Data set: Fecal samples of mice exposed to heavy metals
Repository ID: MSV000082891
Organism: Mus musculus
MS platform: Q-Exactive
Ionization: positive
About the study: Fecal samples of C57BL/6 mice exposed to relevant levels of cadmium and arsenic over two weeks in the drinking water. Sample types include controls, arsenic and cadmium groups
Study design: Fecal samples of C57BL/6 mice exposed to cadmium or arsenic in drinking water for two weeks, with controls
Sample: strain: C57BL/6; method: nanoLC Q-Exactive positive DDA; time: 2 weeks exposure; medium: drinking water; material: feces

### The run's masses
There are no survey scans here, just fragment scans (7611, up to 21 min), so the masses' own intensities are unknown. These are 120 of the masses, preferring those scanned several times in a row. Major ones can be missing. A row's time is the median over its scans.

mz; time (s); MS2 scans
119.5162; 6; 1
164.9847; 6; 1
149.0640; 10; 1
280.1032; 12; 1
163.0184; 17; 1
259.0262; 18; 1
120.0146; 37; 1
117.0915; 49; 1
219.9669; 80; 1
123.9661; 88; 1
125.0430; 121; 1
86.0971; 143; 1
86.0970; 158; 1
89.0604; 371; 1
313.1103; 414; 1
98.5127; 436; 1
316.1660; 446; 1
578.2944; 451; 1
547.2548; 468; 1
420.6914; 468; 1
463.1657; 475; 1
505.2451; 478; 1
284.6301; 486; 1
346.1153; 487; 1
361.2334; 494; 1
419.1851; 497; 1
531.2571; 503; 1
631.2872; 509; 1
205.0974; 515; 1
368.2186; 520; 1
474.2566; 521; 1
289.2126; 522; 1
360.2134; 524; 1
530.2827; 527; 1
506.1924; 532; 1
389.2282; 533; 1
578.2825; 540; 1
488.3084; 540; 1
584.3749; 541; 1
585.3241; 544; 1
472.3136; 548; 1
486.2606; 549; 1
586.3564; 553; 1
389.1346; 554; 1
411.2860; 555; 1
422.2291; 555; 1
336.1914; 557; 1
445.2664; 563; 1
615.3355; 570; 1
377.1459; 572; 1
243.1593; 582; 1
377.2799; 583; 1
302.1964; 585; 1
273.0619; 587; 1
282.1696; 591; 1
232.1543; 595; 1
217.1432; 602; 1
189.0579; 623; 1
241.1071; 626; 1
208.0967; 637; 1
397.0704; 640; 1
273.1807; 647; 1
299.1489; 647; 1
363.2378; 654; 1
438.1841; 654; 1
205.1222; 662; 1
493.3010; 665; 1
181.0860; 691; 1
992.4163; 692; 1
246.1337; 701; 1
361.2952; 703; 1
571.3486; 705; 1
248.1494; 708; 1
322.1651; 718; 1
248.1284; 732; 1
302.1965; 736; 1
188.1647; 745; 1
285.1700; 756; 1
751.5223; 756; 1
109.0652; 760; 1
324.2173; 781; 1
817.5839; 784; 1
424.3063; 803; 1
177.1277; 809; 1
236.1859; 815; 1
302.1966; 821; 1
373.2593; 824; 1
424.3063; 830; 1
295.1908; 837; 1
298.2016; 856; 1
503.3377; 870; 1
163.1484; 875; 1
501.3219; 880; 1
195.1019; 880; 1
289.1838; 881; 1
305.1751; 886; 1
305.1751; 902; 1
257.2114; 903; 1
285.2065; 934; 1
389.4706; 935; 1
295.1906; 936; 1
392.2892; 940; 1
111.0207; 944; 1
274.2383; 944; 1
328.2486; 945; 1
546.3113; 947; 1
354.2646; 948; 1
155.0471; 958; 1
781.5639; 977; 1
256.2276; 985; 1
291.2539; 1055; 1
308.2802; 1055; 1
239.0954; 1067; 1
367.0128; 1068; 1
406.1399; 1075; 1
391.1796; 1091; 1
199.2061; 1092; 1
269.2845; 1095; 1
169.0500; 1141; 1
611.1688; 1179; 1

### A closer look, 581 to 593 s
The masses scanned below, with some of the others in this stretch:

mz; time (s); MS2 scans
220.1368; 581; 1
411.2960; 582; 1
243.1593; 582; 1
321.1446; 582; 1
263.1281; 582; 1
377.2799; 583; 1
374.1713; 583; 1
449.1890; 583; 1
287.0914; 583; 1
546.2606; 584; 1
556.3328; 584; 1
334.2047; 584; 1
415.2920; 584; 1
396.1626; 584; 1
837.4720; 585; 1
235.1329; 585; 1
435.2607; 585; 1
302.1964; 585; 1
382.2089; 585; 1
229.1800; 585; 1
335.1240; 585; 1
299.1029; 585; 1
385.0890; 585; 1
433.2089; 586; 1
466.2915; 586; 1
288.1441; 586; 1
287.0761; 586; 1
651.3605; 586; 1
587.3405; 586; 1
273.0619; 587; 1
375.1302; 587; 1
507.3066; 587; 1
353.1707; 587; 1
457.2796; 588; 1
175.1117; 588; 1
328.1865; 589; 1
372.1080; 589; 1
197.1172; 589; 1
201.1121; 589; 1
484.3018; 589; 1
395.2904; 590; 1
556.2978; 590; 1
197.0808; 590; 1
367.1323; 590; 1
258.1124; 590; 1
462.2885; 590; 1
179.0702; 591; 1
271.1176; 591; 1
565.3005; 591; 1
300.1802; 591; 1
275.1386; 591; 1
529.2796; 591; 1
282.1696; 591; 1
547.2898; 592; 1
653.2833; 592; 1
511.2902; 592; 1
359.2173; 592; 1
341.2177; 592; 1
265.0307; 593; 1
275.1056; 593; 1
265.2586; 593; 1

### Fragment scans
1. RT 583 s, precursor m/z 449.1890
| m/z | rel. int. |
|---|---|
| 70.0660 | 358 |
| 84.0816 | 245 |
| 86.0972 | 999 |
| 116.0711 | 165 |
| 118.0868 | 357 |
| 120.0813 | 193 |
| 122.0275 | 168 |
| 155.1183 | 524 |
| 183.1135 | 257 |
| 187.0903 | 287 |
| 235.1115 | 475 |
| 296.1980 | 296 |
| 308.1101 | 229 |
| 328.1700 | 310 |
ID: Fragments with one fitting formula: 120.0813 C8H10N+, 118.0868 C5H12NO2+, 116.0711 C5H10NO2+, 86.0972 C5H12N+, 84.0816 C5H10N+, 70.0660 C4H8N+. Often a marker: 120.0813 (phenylalanine immonium), 86.0972 (leucine or isoleucine immonium), 84.0816 (lysine or pipecolate immonium); isomers are possible. No formula scored well. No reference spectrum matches.

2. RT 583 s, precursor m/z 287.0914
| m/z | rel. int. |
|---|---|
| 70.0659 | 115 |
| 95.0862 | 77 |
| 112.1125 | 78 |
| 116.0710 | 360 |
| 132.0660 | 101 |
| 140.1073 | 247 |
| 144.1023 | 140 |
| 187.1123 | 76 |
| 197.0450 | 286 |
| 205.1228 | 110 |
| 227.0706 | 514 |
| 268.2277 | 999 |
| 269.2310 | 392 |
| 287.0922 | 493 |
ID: Losses from the precursor: C2H4O2 to 227.0706. Fragments with one fitting formula: 132.0660 C5H10NO3+, 116.0710 C5H10NO2+, 112.1125 C7H14N+, 95.0862 C7H11+, 70.0659 C4H8N+. No formula scored well. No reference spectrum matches.

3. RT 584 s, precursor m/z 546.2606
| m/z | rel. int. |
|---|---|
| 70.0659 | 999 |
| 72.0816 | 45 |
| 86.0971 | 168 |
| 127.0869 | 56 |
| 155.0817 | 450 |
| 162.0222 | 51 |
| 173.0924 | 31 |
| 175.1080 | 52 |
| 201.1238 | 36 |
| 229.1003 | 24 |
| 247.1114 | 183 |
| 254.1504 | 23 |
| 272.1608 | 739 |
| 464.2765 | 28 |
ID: Fragments with one fitting formula: 86.0971 C5H12N+, 70.0659 C4H8N+. Often a marker: 86.0971 (leucine or isoleucine immonium), 70.0659 (proline immonium); isomers are possible. No formula scored well. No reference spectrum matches.

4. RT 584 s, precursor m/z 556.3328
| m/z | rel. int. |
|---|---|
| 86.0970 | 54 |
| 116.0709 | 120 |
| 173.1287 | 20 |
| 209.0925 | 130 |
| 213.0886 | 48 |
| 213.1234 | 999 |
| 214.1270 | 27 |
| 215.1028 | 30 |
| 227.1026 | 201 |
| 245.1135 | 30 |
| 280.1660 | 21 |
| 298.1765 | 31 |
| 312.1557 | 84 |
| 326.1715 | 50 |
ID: Fragments with one fitting formula: 116.0709 C5H10NO2+, 86.0970 C5H12N+. No formula scored well. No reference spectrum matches.

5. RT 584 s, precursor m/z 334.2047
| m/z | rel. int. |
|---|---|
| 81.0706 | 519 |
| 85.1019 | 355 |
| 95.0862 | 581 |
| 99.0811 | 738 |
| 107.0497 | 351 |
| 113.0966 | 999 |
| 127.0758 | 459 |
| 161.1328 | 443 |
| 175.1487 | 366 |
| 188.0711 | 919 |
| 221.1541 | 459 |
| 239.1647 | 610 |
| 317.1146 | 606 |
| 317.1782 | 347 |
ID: Losses from the precursor: NH3 to 317.1782. Fragments with one fitting formula: 161.1328 C12H17+, 113.0966 C7H13O+, 107.0497 C7H7O+, 99.0811 C6H11O+, 95.0862 C7H11+, 85.1019 C6H13+, 81.0706 C6H9+. No formula scored well. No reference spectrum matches.

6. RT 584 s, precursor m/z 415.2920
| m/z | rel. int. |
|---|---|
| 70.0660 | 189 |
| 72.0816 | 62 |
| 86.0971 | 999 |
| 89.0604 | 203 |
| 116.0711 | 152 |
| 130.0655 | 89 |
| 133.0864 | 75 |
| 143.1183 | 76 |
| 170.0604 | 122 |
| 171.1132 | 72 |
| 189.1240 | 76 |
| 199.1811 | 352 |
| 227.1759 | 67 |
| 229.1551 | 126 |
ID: Likely formula C20H38N4O5 ([M+H]+, ion C20H39N4O5+). (p = 0.96).
Peak assignments:
  70.0660 = C4H8N+
  72.0816 = C4H10N+
  86.0971 = C5H12N+
  116.0711 = C5H10NO2+
  130.0655 = C9H8N+
  143.1183 = C7H15N2O+
  170.0604 = C11H8NO+
  171.1132 = C8H15N2O2+
  189.1240 = C8H17N2O3+
  199.1811 = C11H23N2O+
  227.1759 = C12H23N2O2+
  229.1551 = C11H21N2O3+

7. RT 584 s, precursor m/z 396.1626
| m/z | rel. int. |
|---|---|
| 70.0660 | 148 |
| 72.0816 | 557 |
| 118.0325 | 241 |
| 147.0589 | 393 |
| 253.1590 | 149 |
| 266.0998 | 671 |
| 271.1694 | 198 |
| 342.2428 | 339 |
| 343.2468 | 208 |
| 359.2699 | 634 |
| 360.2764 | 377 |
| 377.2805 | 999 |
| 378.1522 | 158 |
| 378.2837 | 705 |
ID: Losses from the precursor: H2O to 378.1522. Fragments with one fitting formula: 72.0816 C4H10N+, 70.0660 C4H8N+. No formula scored well. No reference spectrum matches.

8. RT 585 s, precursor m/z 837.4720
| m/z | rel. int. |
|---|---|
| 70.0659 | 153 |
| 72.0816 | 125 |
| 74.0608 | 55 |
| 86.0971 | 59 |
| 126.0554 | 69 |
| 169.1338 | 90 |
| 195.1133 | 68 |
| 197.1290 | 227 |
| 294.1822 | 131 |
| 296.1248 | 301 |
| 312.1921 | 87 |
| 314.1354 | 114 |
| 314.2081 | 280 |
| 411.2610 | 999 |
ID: Tentative composition C39H65N8O12+. (p = 0.56).
Peak assignments:
  70.0659 = C4H8N+
  72.0816 = C4H10N+
  74.0608 = C3H8NO+
  86.0971 = C5H12N+
  126.0554 = C6H8NO2+
  169.1338 = C9H17N2O+
  195.1133 = C10H15N2O2+
  197.1290 = C10H17N2O2+
  294.1822 = C15H24N3O3+
  296.1248 = C13H18N3O5+
  314.1354 = C13H20N3O6+
  314.2081 = C15H28N3O4+

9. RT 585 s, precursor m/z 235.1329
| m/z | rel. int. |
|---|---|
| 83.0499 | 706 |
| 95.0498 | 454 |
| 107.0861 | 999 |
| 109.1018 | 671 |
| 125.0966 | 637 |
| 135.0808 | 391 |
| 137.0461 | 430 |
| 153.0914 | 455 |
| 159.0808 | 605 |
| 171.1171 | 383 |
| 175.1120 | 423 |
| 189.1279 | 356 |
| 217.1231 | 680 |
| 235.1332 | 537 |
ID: Losses from the precursor: H2O to 217.1231, CH2O2 to 189.1279, C2H4O2 to 175.1120, CH2O2 + H2O to 171.1171. Fragments with one fitting formula: 171.1171 C13H15+, 109.1018 C8H13+, 107.0861 C8H11+, 95.0498 C6H7O+, 83.0499 C5H7O+. No formula scored well. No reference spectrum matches.

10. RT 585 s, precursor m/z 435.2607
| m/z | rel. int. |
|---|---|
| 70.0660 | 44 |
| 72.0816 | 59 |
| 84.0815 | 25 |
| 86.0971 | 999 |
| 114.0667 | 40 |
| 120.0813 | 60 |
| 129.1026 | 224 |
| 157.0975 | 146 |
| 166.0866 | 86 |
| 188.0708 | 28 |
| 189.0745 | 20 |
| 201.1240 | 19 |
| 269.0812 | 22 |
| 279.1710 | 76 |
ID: Likely formula C22H34N4O5 ([M+H]+, ion C22H35N4O5+). (p = 0.97). Class: Polypeptides.
Candidates for C22H34N4O5 [M+H]+, with the chance of each:
  CC(C)CC(NC(=O)CNC(=O)C(N)C(C)C)C(=O)NC(Cc1ccccc1)C(=O)O (in silico): 0.14
  none of these: 0.86
Peak assignments:
  70.0660 = C4H8N+
  72.0816 = C4H10N+
  86.0971 = C5H12N+
  120.0813 = C8H10N+
  129.1026 = C6H13N2O+
  157.0975 = C7H13N2O2+
  166.0866 = C9H12NO2+
  279.1710 = C15H23N2O3+

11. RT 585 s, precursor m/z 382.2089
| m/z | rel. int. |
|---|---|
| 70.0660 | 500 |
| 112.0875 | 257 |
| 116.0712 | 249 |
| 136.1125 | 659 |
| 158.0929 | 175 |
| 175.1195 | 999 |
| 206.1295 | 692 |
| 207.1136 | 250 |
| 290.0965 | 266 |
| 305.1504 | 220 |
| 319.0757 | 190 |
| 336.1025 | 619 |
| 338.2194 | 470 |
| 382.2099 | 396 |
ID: Tentative composition C17H28N5O5+. This spectrum alone may not be enough to confirm it. (p = 0.53).
Peak assignments:
  70.0660 = C4H8N+
  112.0875 = C5H10N3+
  116.0712 = C5H10NO2+
  136.1125 = C9H14N+
  158.0929 = C6H12N3O2+
  175.1195 = C6H15N4O2+
  206.1295 = C11H16N3O+
  207.1136 = C11H15N2O2+
  305.1504 = C16H21N2O4+ (CH7N3O lost)
  338.2194 = C16H28N5O3+ (CO2 lost)
  382.2099 = C17H28N5O5+ precursor

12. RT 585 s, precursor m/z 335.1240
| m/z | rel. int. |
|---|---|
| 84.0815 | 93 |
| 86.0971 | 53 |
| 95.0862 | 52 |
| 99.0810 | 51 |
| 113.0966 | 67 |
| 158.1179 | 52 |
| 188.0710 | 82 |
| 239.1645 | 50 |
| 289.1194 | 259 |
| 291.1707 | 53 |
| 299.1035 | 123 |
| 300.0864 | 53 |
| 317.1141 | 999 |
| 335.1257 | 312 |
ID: Tentative composition C16H19N2O6+. A better scan would help confirm this. (p = 0.75).
Peak assignments:
  84.0815 = C5H10N+
  86.0971 = C5H12N+
  95.0862 = C7H11+
  99.0810 = C6H11O+
  113.0966 = C7H13O+
  188.0710 = C11H10NO2+
  289.1194 = C15H17N2O4+ (CH2O2 lost)
  299.1035 = C16H15N2O4+ (2 H2O lost)
  317.1141 = C16H17N2O5+ (H2O lost)
  335.1257 = C16H19N2O6+ precursor

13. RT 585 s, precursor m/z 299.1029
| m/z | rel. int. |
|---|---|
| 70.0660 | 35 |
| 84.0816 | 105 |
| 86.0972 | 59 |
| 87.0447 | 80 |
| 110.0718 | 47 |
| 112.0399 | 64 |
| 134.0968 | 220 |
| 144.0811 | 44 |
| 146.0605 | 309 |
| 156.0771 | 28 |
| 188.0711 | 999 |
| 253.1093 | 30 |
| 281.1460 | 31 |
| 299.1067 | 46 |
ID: Likely formula C16H14N2O4 ([M+H]+, ion C16H15N2O4+). A better scan would help confirm this. (p = 0.84).
Peak assignments:
  87.0447 = C4H7O2+
  112.0399 = C5H6NO2+
  144.0811 = C10H10N+
  146.0605 = C9H8NO+
  188.0711 = C11H10NO2+
  299.1067 = C16H15N2O4+ precursor

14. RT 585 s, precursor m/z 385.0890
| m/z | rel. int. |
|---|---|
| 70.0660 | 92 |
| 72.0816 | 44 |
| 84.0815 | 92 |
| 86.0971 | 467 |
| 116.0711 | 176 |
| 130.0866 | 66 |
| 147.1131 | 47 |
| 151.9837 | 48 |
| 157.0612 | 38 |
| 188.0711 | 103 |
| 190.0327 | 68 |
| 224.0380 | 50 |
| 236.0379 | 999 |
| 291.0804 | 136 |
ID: Fragments with one fitting formula: 116.0711 C5H10NO2+, 86.0971 C5H12N+, 84.0815 C5H10N+, 70.0660 C4H8N+. Often a marker: 86.0971 (leucine or isoleucine immonium); isomers are possible. Formula candidates: C16H21N2O5S2+ 0.36. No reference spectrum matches.

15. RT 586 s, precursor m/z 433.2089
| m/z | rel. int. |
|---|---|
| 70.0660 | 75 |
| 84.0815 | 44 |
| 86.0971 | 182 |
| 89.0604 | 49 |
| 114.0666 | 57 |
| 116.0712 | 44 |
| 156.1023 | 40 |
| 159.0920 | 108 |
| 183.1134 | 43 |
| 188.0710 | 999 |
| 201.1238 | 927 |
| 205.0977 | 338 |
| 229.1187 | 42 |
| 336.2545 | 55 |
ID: [M+H]+ of C21H28N4O6; a weak lead is CCC(C)C(N)C(=O)NC(CC(=O)O)C(=O)NC(Cc1c[nH]c2ccccc12)C(=O)O or something close to it. (p = 0.60). Class: Polypeptides.
Peak assignments:
  70.0660 = C4H8N+
  84.0815 = C5H10N+
  86.0971 = C5H12N+
  114.0666 = C4H8N3O+
  116.0712 = C5H10NO2+
  159.0920 = C10H11N2+
  183.1134 = C9H15N2O2+
  188.0710 = C11H10NO2+
  201.1238 = C9H17N2O3+
  205.0977 = C11H13N2O2+
  229.1187 = C10H17N2O4+

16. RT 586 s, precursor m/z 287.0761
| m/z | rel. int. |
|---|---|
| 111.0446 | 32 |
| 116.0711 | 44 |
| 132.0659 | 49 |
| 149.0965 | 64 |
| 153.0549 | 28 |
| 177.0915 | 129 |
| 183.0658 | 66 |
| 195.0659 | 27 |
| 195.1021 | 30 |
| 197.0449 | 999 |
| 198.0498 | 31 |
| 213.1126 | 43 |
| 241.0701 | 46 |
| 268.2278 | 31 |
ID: Likely formula C12H14O8 ([M+H]+, ion C12H15O8+). (p = 0.76).
Peak assignments:
  183.0658 = C9H11O4+
  197.0449 = C9H9O5+ (C3H6O3 lost)

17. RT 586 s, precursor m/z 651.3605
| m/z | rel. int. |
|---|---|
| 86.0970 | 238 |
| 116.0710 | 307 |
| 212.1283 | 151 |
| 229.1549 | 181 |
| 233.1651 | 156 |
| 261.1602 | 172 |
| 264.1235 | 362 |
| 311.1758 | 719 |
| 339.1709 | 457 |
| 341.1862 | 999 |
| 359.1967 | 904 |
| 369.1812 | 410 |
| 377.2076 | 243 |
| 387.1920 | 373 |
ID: Tentative composition C32H51N4O10+. (p = 0.64).
Peak assignments:
  86.0970 = C5H12N+
  116.0710 = C5H10NO2+
  212.1283 = C11H18NO3+
  229.1549 = C11H21N2O3+
  233.1651 = C14H21N2O+
  261.1602 = C15H21N2O2+
  264.1235 = C14H18NO4+
  311.1758 = C19H23N2O2+
  339.1709 = C20H23N2O3+
  341.1862 = C20H25N2O3+
  359.1967 = C20H27N2O4+
  369.1812 = C21H25N2O4+
  377.2076 = C20H29N2O5+
  387.1920 = C21H27N2O5+

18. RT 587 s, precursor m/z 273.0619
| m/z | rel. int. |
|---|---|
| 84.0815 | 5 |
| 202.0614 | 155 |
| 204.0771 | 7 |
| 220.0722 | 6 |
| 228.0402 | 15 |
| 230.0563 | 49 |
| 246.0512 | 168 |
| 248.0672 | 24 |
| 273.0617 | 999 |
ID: Losses from the precursor: HCN to 246.0512, HNCO to 230.0563. Formula candidates: C12H9N4O4+ 0.32. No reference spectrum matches.

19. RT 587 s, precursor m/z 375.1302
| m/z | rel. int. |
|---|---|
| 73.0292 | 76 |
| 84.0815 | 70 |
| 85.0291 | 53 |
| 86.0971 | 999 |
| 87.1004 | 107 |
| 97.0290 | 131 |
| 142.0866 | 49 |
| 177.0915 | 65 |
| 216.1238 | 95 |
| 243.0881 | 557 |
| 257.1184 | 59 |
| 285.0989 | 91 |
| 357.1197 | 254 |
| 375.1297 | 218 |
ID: Likely formula C17H18N4O6 ([M+H]+, ion C17H19N4O6+). (p = 0.89).
Candidates for C17H18N4O6 [M+H]+, with the chance of each:
  Vitamin B2 aldehyde, Cc1cc2nc3c(=O)[nH]c(=O)nc-3n(CC(O)C(O)C(O)C=O)c2cc1C: 0.21
  Cc1cc2nc3c(=O)[nH]c(=O)nc-3n(CC3OC(O)C(O)C3O)c2cc1C: 0.14
  none of these: 0.65
Peak assignments:
  73.0292 = C3H5O2+
  84.0815 = C5H10N+
  85.0291 = C4H5O2+
  86.0971 = C5H12N+
  97.0290 = C5H5O2+
  142.0866 = C7H12NO2+
  177.0915 = C11H13O2+
  285.0989 = C14H13N4O3+ (C3H6O3 lost)
  357.1197 = C17H17N4O5+ (H2O lost)
  375.1297 = C17H19N4O6+ precursor

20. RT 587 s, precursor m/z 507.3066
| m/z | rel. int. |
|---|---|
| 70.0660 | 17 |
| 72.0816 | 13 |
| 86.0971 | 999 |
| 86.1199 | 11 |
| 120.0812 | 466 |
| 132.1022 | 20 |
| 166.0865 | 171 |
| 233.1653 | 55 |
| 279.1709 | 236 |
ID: Fragments with one fitting formula: 120.0812 C8H10N+, 86.0971 C5H12N+. Often a marker: 120.0812 (phenylalanine immonium), 86.0971 (leucine or isoleucine immonium); isomers are possible. Formula candidates: C27H43N2O7+ 0.45. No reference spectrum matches.

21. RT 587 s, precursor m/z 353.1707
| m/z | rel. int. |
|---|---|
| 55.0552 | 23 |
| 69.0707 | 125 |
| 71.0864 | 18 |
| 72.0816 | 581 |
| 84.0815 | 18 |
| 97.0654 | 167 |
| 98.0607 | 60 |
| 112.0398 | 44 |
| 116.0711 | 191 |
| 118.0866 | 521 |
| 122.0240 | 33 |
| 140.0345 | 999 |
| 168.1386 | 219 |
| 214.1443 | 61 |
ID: Likely formula C17H24N2O6 ([M+H]+, ion C17H25N2O6+). (p = 0.81). Class: Carboxylic acids and derivatives.
Candidates for C17H24N2O6 [M+H]+, with the chance of each:
  CC(C)C(C(=O)O)N(C(=O)CCCCCO)C(=O)c1cccnc1O (in silico): 0.13
  none of these: 0.87
Peak assignments:
  69.0707 = C5H9+
  72.0816 = C4H10N+
  97.0654 = C6H9O+
  98.0607 = C5H8NO+
  112.0398 = C5H6NO2+
  116.0711 = C5H10NO2+
  118.0866 = C5H12NO2+
  140.0345 = C6H6NO3+
  168.1386 = C10H18NO+
  214.1443 = C11H20NO3+

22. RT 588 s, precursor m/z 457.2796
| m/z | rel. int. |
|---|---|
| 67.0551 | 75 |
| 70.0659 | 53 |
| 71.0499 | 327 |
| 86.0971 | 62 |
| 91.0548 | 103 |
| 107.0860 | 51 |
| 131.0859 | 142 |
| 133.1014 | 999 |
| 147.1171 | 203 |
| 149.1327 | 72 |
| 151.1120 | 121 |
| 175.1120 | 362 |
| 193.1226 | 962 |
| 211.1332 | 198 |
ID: Tentative composition C24H41O8+. (p = 0.81).
Peak assignments:
  67.0551 = C5H7+
  71.0499 = C4H7O+
  91.0548 = C7H7+
  107.0860 = C8H11+
  131.0859 = C10H11+
  133.1014 = C10H13+
  147.1171 = C11H15+
  149.1327 = C11H17+
  151.1120 = C10H15O+
  175.1120 = C12H15O+
  193.1226 = C12H17O2+
  211.1332 = C12H19O3+

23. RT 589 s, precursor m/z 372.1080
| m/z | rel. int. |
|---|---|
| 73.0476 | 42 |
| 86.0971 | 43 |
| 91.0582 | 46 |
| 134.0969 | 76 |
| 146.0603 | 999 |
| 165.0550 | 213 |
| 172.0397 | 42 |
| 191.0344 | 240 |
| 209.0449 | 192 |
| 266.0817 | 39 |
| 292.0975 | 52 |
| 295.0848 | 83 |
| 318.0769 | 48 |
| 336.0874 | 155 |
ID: Likely formula C19H17NO7 ([M+H]+, ion C19H18NO7+). (p = 0.80).
Peak assignments:
  134.0969 = C9H12N+
  146.0603 = C9H8NO+
  165.0550 = C9H9O3+
  172.0397 = C10H6NO2+
  191.0344 = C10H7O4+
  209.0449 = C10H9O5+
  292.0975 = C18H14NO3+ (CH4O4 lost)
  318.0769 = C19H12NO4+ (3 H2O lost)
  336.0874 = C19H14NO5+ (2 H2O lost)

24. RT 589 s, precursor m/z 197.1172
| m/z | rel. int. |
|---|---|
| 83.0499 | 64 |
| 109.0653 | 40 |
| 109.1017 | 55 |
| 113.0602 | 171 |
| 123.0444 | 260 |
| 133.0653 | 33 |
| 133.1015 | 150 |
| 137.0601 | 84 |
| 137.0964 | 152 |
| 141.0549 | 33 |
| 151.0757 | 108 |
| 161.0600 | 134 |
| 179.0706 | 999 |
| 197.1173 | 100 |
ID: The ion is C11H17O3+. Some main peaks are unassigned, so the spectrum may be mixed.

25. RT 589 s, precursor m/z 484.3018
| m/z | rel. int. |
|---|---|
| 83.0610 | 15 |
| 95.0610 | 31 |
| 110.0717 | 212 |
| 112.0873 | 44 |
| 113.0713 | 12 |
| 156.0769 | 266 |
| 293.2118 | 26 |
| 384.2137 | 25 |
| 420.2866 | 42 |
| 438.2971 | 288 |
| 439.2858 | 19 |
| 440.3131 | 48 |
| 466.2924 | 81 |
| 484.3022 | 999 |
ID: Tentative composition C24H42N3O7+. This ion alone may not settle the call. (p = 0.73).
Peak assignments:
  83.0610 = C4H7N2+
  95.0610 = C5H7N2+
  110.0717 = C5H8N3+
  112.0873 = C5H10N3+
  113.0713 = C5H9N2O+
  156.0769 = C6H10N3O2+
  293.2118 = C18H29O3+
  384.2137 = C18H30N3O6+
  420.2866 = C23H38N3O4+ (CH2O2 + H2O lost)
  438.2971 = C23H40N3O5+ (CH2O2 lost)
  440.3131 = C23H42N3O5+ (CO2 lost)
  466.2924 = C24H40N3O6+ (H2O lost)
  484.3022 = C24H42N3O7+ precursor

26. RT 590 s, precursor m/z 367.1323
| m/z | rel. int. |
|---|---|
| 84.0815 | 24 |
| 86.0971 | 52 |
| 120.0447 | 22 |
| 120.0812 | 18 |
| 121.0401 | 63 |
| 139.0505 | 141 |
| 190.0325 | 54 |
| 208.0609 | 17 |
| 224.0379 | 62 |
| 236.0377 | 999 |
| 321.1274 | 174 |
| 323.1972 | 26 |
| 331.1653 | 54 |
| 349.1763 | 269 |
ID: Losses from the precursor: CH2O2 to 321.1274. Formula candidates: C17H23N2O5S+ 0.71. If right, neutral C17H22N2O5S, [M+H]+. If C17H23N2O5S+: peaks explained: 321.1274 C16H21N2O3S+, 236.0377 C11H10NO3S+, 224.0379 C10H10NO3S+, 190.0325 C10H8NOS+, 139.0505 C6H7N2O2+, 121.0401 C6H5N2O+, 86.0971 C5H12N+. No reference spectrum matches.

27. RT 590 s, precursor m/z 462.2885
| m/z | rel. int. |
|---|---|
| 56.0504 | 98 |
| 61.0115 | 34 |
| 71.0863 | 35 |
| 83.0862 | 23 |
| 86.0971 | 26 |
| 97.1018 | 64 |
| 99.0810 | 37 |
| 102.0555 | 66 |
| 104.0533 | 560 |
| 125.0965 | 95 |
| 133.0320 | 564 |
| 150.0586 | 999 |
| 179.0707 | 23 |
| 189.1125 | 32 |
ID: Tentative composition C23H44NO6S+. (p = 0.72).
Peak assignments:
  56.0504 = C3H6N+
  97.1018 = C7H13+
  102.0555 = C4H8NO2+
  104.0533 = C4H10NS+
  125.0965 = C8H13O+
  133.0320 = C5H9O2S+
  150.0586 = C5H12NO2S+

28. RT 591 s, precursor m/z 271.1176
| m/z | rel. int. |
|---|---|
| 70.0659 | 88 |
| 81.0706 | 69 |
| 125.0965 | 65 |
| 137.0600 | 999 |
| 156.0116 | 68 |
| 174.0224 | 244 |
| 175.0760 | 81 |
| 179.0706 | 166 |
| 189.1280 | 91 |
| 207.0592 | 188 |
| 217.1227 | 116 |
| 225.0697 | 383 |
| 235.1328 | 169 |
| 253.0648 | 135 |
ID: Tentative composition C13H19O6+. A better scan would help confirm this.

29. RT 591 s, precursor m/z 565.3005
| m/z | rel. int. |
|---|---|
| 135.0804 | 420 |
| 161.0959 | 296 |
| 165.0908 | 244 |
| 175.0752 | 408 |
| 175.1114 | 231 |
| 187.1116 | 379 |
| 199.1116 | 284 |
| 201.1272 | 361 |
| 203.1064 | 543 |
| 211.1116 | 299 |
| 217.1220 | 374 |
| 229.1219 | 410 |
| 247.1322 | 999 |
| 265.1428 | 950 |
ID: No formula scored well. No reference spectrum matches.

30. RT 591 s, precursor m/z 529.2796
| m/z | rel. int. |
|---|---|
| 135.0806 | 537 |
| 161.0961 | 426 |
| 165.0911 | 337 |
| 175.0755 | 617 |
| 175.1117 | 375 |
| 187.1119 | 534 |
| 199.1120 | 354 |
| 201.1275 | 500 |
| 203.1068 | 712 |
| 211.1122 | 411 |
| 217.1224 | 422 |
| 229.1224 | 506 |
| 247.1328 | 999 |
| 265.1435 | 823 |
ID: Tentative composition C30H41O8+. (p = 0.63).
Peak assignments:
  135.0806 = C9H11O+
  161.0961 = C11H13O+
  165.0911 = C10H13O2+
  175.0755 = C11H11O2+
  175.1117 = C12H15O+
  187.1119 = C13H15O+
  199.1120 = C14H15O+
  201.1275 = C14H17O+
  203.1068 = C13H15O2+
  211.1122 = C15H15O+
  217.1224 = C14H17O2+
  229.1224 = C15H17O2+
  247.1328 = C15H19O3+
  265.1435 = C15H21O4+

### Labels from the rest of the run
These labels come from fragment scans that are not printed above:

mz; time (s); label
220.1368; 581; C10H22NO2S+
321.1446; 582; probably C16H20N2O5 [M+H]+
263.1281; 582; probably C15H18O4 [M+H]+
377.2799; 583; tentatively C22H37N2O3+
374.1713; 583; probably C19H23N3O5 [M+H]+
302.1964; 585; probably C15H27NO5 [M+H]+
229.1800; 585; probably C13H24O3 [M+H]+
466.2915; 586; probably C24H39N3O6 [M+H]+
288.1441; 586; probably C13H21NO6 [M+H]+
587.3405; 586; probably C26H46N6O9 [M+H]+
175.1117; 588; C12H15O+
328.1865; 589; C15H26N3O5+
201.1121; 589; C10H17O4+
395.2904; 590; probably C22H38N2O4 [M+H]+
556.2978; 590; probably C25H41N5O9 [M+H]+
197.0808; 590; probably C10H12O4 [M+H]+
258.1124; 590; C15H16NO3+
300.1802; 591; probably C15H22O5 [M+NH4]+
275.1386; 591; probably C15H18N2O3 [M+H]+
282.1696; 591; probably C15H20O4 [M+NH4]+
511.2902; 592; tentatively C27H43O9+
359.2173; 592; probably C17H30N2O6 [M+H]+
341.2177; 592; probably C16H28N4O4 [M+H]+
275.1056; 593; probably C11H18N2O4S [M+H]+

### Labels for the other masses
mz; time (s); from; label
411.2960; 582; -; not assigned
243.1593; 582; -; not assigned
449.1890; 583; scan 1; not assigned
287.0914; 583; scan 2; not assigned
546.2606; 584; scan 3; not assigned
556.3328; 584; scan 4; not assigned
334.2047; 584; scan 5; not assigned
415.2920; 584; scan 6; probably C20H38N4O5 [M+H]+
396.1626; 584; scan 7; not assigned
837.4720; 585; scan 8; tentatively C39H65N8O12+
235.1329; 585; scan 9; not assigned
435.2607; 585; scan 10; probably C22H34N4O5 [M+H]+
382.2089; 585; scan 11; tentatively C17H28N5O5+
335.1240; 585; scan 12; tentatively C16H19N2O6+
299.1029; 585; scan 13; probably C16H14N2O4 [M+H]+
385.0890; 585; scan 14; not assigned
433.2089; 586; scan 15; tentatively CCC(C)C(N)C(=O)NC(CC(=O)O)C(=O)NC(Cc1c[nH]c2ccccc12)C(=O)O or an isomer, C21H28N4O6 [M+H]+
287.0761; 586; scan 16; probably C12H14O8 [M+H]+
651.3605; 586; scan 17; tentatively C32H51N4O10+
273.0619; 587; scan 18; not assigned
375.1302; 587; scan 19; probably C17H18N4O6 [M+H]+
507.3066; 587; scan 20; not assigned
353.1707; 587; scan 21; probably C17H24N2O6 [M+H]+
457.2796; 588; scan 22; tentatively C24H41O8+
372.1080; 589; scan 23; probably C19H17NO7 [M+H]+
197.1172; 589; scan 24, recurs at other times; probably C11H17O3+ (the spectrum may be mixed) (perhaps background, or a peak's tail)
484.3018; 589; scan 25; tentatively C24H42N3O7+
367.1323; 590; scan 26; not assigned
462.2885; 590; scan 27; tentatively C23H44NO6S+
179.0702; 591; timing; probably [M+H-H2O]+ of the molecule that gives 197.0808 (C10H12O4)
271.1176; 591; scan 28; tentatively C13H19O6+
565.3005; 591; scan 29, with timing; probably [2M+H]+ of the molecule that gives 300.1802 (C15H22O5)
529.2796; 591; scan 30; tentatively C30H41O8+
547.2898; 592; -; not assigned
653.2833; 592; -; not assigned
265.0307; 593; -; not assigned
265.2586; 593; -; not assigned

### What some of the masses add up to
- At 590 s, 2 masses probably come from one molecule, C10H12O4: 197.0808 [M+H]+ and 179.0702 [M+H-H2O]+.
- At 591 s, 2 masses probably come from one molecule, C15H22O5: 300.1802 [M+NH4]+ and 565.3005 [2M+H]+.